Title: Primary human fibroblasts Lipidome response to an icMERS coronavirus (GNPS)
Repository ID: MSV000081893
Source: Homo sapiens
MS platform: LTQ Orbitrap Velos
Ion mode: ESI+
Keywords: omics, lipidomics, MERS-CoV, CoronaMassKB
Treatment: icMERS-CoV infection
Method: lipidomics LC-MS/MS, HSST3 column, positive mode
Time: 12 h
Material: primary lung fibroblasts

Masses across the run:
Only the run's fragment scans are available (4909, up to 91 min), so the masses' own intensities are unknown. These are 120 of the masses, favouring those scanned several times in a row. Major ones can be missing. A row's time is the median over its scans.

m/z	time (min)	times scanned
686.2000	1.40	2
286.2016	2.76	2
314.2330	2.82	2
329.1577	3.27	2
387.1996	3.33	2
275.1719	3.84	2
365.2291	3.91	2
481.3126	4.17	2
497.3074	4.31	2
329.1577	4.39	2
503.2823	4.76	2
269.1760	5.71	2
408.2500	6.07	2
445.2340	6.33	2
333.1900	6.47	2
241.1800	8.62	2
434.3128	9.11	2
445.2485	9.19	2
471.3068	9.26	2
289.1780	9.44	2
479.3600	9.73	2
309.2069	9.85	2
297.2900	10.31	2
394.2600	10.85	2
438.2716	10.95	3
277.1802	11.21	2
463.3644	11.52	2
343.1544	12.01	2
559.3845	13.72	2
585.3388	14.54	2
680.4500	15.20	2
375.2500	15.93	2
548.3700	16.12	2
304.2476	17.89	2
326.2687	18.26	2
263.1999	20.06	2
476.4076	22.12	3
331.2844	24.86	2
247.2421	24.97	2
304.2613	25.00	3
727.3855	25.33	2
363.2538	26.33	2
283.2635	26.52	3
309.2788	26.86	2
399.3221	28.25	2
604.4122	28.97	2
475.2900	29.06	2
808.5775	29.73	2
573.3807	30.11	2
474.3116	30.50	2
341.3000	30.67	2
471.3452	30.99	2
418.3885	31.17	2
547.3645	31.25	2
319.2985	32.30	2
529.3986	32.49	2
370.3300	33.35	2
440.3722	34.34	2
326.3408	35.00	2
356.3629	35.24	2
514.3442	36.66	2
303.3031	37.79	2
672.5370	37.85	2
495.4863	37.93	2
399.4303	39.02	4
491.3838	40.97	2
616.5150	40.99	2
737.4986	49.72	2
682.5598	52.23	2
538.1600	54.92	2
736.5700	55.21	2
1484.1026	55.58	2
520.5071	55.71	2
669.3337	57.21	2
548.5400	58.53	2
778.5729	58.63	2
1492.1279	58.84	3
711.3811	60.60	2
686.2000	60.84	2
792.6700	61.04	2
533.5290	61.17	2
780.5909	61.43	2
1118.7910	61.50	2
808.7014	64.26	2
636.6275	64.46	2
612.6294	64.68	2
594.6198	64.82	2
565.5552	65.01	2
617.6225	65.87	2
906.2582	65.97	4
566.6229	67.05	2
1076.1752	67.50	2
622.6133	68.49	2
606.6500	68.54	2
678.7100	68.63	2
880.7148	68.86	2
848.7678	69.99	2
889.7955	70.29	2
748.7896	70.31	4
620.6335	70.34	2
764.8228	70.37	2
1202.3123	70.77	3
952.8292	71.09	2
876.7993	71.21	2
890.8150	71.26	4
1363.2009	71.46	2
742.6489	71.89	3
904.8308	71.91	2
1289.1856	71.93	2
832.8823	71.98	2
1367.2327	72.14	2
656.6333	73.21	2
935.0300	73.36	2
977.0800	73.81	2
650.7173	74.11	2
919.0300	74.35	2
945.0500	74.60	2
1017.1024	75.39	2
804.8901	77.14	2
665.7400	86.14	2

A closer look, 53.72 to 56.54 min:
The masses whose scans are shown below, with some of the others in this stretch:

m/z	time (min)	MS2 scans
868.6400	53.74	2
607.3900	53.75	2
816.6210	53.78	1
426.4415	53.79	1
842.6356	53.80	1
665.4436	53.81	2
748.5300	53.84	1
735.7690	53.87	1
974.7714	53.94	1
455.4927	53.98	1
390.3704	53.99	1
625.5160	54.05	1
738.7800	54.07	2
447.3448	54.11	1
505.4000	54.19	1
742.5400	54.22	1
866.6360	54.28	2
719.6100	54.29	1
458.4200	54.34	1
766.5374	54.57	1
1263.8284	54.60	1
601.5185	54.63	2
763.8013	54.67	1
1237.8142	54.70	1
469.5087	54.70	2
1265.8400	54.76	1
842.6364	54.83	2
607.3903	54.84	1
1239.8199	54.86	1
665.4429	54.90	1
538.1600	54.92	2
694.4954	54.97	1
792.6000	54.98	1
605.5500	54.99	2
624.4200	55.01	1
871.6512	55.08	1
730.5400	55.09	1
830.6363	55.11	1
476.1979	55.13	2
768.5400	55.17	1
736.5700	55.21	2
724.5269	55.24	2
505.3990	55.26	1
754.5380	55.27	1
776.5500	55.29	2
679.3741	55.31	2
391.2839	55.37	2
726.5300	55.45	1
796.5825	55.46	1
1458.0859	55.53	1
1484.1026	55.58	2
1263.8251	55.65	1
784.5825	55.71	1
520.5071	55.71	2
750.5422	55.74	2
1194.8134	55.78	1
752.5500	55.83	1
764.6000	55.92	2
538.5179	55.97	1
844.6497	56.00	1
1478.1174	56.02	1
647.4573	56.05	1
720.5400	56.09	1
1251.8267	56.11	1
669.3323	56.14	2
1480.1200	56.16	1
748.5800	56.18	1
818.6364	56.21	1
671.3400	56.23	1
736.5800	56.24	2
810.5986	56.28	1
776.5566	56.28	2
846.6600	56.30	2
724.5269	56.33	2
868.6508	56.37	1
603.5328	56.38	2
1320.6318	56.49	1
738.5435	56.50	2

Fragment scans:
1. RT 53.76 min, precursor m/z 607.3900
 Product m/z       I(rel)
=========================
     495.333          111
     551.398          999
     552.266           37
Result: C38H56O4P+; most likely C38H55O4P as [M+H]+. No structure assigned. This scan alone may not settle the call. (p = 0.75).
Chance of each structure for C38H55O4P [M+H]+:
0.11 CC(C)(C)c1ccc(OP(=O)(Oc2ccc(C(C)(C)C)cc2C(C)(C)C)Oc2ccc(C(C)(C)C)cc2C(C)(C)C)cc1 (in silico)
0.05 (2-tert-butylphenyl) bis(2,4-ditert-butylphenyl) phosphate, CC(C)(C)c1ccc(OP(=O)(Oc2ccccc2C(C)(C)C)Oc2ccc(C(C)(C)C)cc2C(C)(C)C)c(C(C)(C)C)c1
0.84 not listed

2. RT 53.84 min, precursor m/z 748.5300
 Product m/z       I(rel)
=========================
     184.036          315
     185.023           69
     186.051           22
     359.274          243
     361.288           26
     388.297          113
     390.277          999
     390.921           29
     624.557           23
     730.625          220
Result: Ion formula probably C43H75NO7P+. (p = 0.85). Likely class: Glycerophospholipids. This scan alone may not settle the call.
Peak assignments:
184.036: C4H11NO5P+

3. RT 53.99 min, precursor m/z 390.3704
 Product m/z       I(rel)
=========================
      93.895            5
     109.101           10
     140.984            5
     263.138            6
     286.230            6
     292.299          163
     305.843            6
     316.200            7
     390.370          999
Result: Low-mass fragments fit 109.101 C8H13+. Candidate ion formulas, none certain: C26H48NO+, score 0.35.

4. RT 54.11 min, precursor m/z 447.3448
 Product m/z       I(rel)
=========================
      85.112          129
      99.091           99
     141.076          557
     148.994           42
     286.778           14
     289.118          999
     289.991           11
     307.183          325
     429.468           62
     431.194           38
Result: Ion formula probably C28H47O4+. This scan alone may not settle the call. Much of the strong signal is not assigned to this ion.

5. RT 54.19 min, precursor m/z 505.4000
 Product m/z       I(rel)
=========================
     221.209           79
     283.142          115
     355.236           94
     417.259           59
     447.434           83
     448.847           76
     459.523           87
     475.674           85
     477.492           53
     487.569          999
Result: Ion formula probably C30H53N2O4+. This scan alone may not settle the call. Much of the strong signal is not assigned to this ion.

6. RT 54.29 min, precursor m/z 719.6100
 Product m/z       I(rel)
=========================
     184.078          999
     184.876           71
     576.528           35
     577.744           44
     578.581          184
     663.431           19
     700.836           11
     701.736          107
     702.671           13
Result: C40H84N2O6P+; most likely C40H83N2O6P as [M+H]+. No structure assigned. This scan alone may not settle the call. (p = 0.71)

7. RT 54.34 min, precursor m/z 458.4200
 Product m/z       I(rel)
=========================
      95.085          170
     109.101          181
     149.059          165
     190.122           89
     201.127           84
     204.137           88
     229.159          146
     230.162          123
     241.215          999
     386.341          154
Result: C27H56NO4+; most likely C27H52O4 as [M+NH4]+. No structure assigned. (p = 0.81). Likely class: Fatty Acyls.
Peak assignments:
95.085: C7H11+
109.101: C8H13+
241.215: C15H29O2+

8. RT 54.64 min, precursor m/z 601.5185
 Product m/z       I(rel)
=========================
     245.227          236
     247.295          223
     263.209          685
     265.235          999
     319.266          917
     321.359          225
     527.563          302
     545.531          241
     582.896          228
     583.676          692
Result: Ion formula probably C39H69O4+.

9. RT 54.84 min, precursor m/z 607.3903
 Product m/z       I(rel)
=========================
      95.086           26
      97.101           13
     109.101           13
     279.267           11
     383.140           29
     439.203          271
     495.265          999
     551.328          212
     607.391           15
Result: C38H56O4P+; most likely C38H55O4P as [M+H]+. No structure assigned. (p = 0.88). Likely class: Organic phosphoric acids and derivatives.
Peak assignments:
439.203: C26H32O4P+ loss of C12H24
495.265: C30H40O4P+ loss of C8H16
551.328: C34H48O4P+ loss of C4H8
607.391: C38H56O4P+ precursor
Chance of each structure for C38H55O4P [M+H]+:
0.16 CC(C)(C)c1ccc(OP(=O)(Oc2ccc(C(C)(C)C)cc2C(C)(C)C)Oc2ccc(C(C)(C)C)cc2C(C)(C)C)cc1 (in silico)
0.04 (2-tert-butylphenyl) bis(2,4-ditert-butylphenyl) phosphate, CC(C)(C)c1ccc(OP(=O)(Oc2ccccc2C(C)(C)C)Oc2ccc(C(C)(C)C)cc2C(C)(C)C)c(C(C)(C)C)c1
0.80 not listed

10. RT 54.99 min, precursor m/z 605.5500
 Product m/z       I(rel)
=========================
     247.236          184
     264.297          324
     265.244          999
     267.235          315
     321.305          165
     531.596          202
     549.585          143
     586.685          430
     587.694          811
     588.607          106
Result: Ion formula probably C39H73O4+. This scan alone may not settle the call.

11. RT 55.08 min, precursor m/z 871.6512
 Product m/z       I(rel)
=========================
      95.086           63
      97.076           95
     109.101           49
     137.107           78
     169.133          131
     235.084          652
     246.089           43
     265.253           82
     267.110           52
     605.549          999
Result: Low-mass fragments fit 137.107 C8H13N2+, 97.076 C5H9N2+, 95.086 C7H11+.

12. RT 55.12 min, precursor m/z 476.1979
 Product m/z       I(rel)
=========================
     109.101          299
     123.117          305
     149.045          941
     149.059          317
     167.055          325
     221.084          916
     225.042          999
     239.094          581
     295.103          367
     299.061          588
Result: Low-mass fragments fit 123.117 C9H15+, 109.101 C8H13+.

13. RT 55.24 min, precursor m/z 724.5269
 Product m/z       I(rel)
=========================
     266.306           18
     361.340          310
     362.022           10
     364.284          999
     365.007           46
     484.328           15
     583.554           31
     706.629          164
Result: Ion formula probably C41H75NO7P+. This scan alone may not settle the call. (p = 0.70).
Peak assignments:
364.284: C22H38NO3+

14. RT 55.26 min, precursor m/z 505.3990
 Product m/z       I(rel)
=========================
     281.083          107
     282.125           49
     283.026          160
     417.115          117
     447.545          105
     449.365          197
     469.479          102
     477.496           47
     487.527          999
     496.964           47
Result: Reads as siloxane background ion. This scan alone may not settle the call. (p = 0.93)

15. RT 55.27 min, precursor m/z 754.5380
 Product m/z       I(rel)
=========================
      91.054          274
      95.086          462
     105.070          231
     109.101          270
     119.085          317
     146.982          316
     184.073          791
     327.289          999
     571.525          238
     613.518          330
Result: Composition C42H77NO8P+; not identified further. (p = 1.00). Likely class: Glycerophospholipids.
Peak assignments:
91.054: C7H7+
95.086: C7H11+
105.070: C8H9+
109.101: C8H13+
119.085: C9H11+
184.073: C5H15NO4P+
327.289: C20H39O3+
613.518: C40H69O4+ loss of C2H8NO4P

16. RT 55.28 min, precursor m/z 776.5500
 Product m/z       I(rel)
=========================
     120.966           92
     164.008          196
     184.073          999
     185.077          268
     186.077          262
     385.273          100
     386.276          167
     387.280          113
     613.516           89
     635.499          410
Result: Ion formula probably C45H77NO7P+. The selected precursor is its M+2 isotope peak. (p = 0.70)

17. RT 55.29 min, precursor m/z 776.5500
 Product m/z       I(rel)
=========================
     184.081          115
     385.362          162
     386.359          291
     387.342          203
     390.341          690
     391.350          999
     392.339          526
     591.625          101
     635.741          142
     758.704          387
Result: Ion formula probably C45H77NO7P+. The selected precursor is its M+2 isotope peak. (p = 0.79)

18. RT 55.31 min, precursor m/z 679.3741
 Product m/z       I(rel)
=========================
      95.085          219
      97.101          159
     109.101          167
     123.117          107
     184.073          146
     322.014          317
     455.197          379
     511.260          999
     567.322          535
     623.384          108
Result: Low-mass fragments fit 123.117 C9H15+, 109.101 C8H13+, 97.101 C7H13+, 95.085 C7H11+.

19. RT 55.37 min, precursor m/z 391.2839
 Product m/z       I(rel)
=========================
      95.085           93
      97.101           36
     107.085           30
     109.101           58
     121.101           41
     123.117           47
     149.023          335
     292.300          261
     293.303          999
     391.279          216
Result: Composition C24H39O4+; not identified further. This scan alone may not settle the call. Much of the strong signal is not assigned to this ion.

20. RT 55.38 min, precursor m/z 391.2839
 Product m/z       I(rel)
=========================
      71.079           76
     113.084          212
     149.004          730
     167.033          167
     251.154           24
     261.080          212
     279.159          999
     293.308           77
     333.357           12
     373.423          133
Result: Ion formula probably C24H39O4+. This scan alone may not settle the call.

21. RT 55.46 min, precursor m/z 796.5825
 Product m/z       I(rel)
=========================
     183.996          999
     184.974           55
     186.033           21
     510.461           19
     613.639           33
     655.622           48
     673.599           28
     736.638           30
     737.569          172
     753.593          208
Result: C45H83NO8P+; most likely C45H82NO8P as [M+H]+. No structure assigned. (p = 0.87) Likely class: Glycerophospholipids. This scan alone may not settle the call.

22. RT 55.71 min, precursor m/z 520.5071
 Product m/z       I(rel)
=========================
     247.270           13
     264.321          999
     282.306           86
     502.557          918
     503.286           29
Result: Composition C34H66NO2+; not identified further. This scan alone may not settle the call. Much of the strong signal is not assigned to this ion.

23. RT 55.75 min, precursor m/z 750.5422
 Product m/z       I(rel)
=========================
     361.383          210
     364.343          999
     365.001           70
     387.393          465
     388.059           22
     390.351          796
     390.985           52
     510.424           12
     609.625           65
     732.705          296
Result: Composition C43H77NO7P+; not identified further. This scan alone may not settle the call. Much of the strong signal is not assigned to this ion.

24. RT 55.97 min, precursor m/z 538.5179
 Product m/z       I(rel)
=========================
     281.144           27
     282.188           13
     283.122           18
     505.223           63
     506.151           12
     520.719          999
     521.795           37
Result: Ion formula probably C34H68NO3+. This scan alone may not settle the call. Much of the strong signal is not assigned to this ion.

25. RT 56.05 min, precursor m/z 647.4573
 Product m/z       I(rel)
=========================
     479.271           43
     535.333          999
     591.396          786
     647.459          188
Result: Likely Irgafos 168, CC(C)(C)c1ccc(OP(Oc2ccc(C(C)(C)C)cc2C(C)(C)C)Oc2ccc(C(C)(C)C)cc2C(C)(C)C)c(C(C)(C)C)c1 or a close isomer (C42H63O3P, [M+H]+). (p = 0.72). Likely class: Benzene and substituted derivatives.
Peak assignments:
479.271: C30H40O3P+ loss of C12H24
535.333: C34H48O3P+ loss of C8H16
591.396: C38H56O3P+ loss of C4H8
647.459: C42H64O3P+ precursor
Chance of each structure for C42H63O3P [M+H]+:
0.41 Irgafos 168, CC(C)(C)c1ccc(OP(Oc2ccc(C(C)(C)C)cc2C(C)(C)C)Oc2ccc(C(C)(C)C)cc2C(C)(C)C)c(C(C)(C)C)c1
0.59 not listed

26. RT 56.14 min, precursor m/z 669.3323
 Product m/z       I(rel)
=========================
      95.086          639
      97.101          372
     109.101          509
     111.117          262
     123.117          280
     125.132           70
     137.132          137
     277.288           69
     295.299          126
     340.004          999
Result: Low-mass fragments fit 125.132 C9H17+, 123.117 C9H15+, 111.117 C8H15+, 109.101 C8H13+, 97.101 C7H13+, 95.086 C7H11+.

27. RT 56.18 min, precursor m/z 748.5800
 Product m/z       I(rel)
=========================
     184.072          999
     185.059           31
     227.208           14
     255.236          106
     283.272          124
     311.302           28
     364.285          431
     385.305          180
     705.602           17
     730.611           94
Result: Level 3: PC 33:0 | C41H82NO8P | [M+H]+.
Peak assignments:
184.072: C5H15NO4P+
364.285: C22H38NO3+

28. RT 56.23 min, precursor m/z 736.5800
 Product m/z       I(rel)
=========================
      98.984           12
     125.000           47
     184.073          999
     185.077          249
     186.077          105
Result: Tentatively the lipid PC O-32:0;O (C40H82NO8P, [M+H]+). (p = 0.83).
Peak assignments:
125.000: C2H6O4P+
184.073: C5H15NO4P+

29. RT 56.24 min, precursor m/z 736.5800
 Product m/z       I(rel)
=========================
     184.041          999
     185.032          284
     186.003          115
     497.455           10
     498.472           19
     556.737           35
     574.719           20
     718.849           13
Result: Ion formula probably C40H83NO8P+. This scan alone may not settle the call.

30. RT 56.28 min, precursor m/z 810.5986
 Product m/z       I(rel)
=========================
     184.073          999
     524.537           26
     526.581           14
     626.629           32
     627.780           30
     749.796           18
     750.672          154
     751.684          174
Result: Level 3: PC 38:4 | C46H84NO8P | [M+H]+. Sum composition; the individual chains are not resolved.
Peak assignments:
184.073: C5H15NO4P+

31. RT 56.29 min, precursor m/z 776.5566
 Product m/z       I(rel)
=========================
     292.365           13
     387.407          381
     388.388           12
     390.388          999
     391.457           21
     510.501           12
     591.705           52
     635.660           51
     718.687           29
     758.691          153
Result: Composition C45H79NO7P+; not identified further. (p = 0.98) Likely class: Glycerophospholipids. This scan alone may not settle the call.

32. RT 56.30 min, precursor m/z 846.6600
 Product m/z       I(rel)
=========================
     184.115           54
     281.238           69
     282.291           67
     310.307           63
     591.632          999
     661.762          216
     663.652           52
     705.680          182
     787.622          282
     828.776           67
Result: Ion formula probably C54H88NO6+. This scan alone may not settle the call. (p = 0.78).
Peak assignments:
787.622: C52H83O5+ loss of C2H5NO

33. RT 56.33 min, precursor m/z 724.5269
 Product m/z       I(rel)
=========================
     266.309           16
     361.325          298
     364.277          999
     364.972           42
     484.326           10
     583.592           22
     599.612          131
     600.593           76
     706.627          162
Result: Ion formula probably C41H75NO7P+. This scan alone may not settle the call. (p = 0.76)

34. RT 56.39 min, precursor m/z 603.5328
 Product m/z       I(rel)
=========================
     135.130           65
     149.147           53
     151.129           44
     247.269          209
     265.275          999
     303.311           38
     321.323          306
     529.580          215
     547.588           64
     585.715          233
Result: Composition C39H71O4+; not identified further. This scan alone may not settle the call.

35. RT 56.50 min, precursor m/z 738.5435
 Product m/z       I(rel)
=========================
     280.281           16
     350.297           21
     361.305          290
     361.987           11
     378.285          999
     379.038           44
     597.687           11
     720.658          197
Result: Ion formula probably C42H77NO7P+.

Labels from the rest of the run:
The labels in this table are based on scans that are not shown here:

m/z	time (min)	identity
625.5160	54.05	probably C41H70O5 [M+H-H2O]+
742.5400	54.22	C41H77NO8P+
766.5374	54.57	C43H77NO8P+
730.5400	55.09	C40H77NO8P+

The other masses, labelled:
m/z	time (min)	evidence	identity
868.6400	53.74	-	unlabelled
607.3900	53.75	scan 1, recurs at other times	probably C38H55O4P [M+H]+ (perhaps background, or a peak's tail)
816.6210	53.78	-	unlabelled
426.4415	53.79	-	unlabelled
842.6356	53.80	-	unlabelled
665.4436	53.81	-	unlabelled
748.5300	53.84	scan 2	tentatively C43H75NO7P+
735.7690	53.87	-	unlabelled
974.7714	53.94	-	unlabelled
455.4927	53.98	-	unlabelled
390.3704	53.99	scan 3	unlabelled
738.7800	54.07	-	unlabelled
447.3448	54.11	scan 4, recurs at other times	tentatively C28H47O4+ (the spectrum may be mixed) (perhaps background, or a peak's tail)
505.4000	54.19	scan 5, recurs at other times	tentatively C30H53N2O4+ (the spectrum may be mixed) (perhaps background, or a peak's tail)
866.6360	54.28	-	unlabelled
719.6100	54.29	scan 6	probably C40H83N2O6P [M+H]+
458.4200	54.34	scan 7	probably C27H52O4 [M+NH4]+
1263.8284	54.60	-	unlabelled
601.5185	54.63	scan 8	tentatively C39H69O4+
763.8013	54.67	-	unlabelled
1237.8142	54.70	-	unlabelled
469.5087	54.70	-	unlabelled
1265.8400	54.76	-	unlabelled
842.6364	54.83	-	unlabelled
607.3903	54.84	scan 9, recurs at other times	probably C38H55O4P [M+H]+ (perhaps background, or a peak's tail)
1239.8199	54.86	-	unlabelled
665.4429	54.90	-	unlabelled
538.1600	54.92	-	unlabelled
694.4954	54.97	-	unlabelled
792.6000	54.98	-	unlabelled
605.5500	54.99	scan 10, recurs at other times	tentatively C39H73O4+ (perhaps background, or a peak's tail)
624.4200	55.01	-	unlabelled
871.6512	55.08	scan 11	unlabelled
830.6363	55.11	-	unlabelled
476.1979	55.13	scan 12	unlabelled
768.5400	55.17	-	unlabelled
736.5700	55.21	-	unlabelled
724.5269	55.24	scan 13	tentatively C41H75NO7P+
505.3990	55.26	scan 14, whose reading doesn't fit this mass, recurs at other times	unlabelled (perhaps background, or a peak's tail)
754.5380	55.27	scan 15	C42H77NO8P+
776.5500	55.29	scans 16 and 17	perhaps an isotope peak of C45H77NO7P+
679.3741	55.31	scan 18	unlabelled
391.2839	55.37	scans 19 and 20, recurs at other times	probably C24H39O4+ (the spectrum may be mixed) (perhaps background, or a peak's tail)
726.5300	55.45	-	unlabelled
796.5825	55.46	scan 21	probably C45H82NO8P [M+H]+
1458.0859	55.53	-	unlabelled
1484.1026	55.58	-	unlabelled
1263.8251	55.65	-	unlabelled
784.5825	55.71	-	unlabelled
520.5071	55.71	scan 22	probably C34H66NO2+ (the spectrum may be mixed)
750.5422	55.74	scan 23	probably C43H77NO7P+ (the spectrum may be mixed)
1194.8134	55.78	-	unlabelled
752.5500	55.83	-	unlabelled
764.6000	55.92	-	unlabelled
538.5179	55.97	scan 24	tentatively C34H68NO3+ (the spectrum may be mixed)
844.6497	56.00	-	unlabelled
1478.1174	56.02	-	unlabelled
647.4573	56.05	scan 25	likely Irgafos 168 or an isomer, C42H63O3P [M+H]+, usually a lab contaminant
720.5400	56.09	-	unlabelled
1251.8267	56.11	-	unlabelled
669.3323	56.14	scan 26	unlabelled
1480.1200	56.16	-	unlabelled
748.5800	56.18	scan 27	PC 33:0, C41H82NO8P [M+H]+
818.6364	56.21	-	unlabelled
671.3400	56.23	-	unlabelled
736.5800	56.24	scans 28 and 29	tentatively PC O-32:0;O, C40H82NO8P [M+H]+
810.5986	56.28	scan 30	PC 38:4, C46H84NO8P [M+H]+
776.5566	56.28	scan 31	probably C45H79NO7P+
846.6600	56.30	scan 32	tentatively C54H88NO6+
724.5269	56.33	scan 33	tentatively C41H75NO7P+
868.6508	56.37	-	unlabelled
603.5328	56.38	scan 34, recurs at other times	probably C39H71O4+ (perhaps background, or a peak's tail)
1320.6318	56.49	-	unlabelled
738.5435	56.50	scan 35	tentatively C42H77NO7P+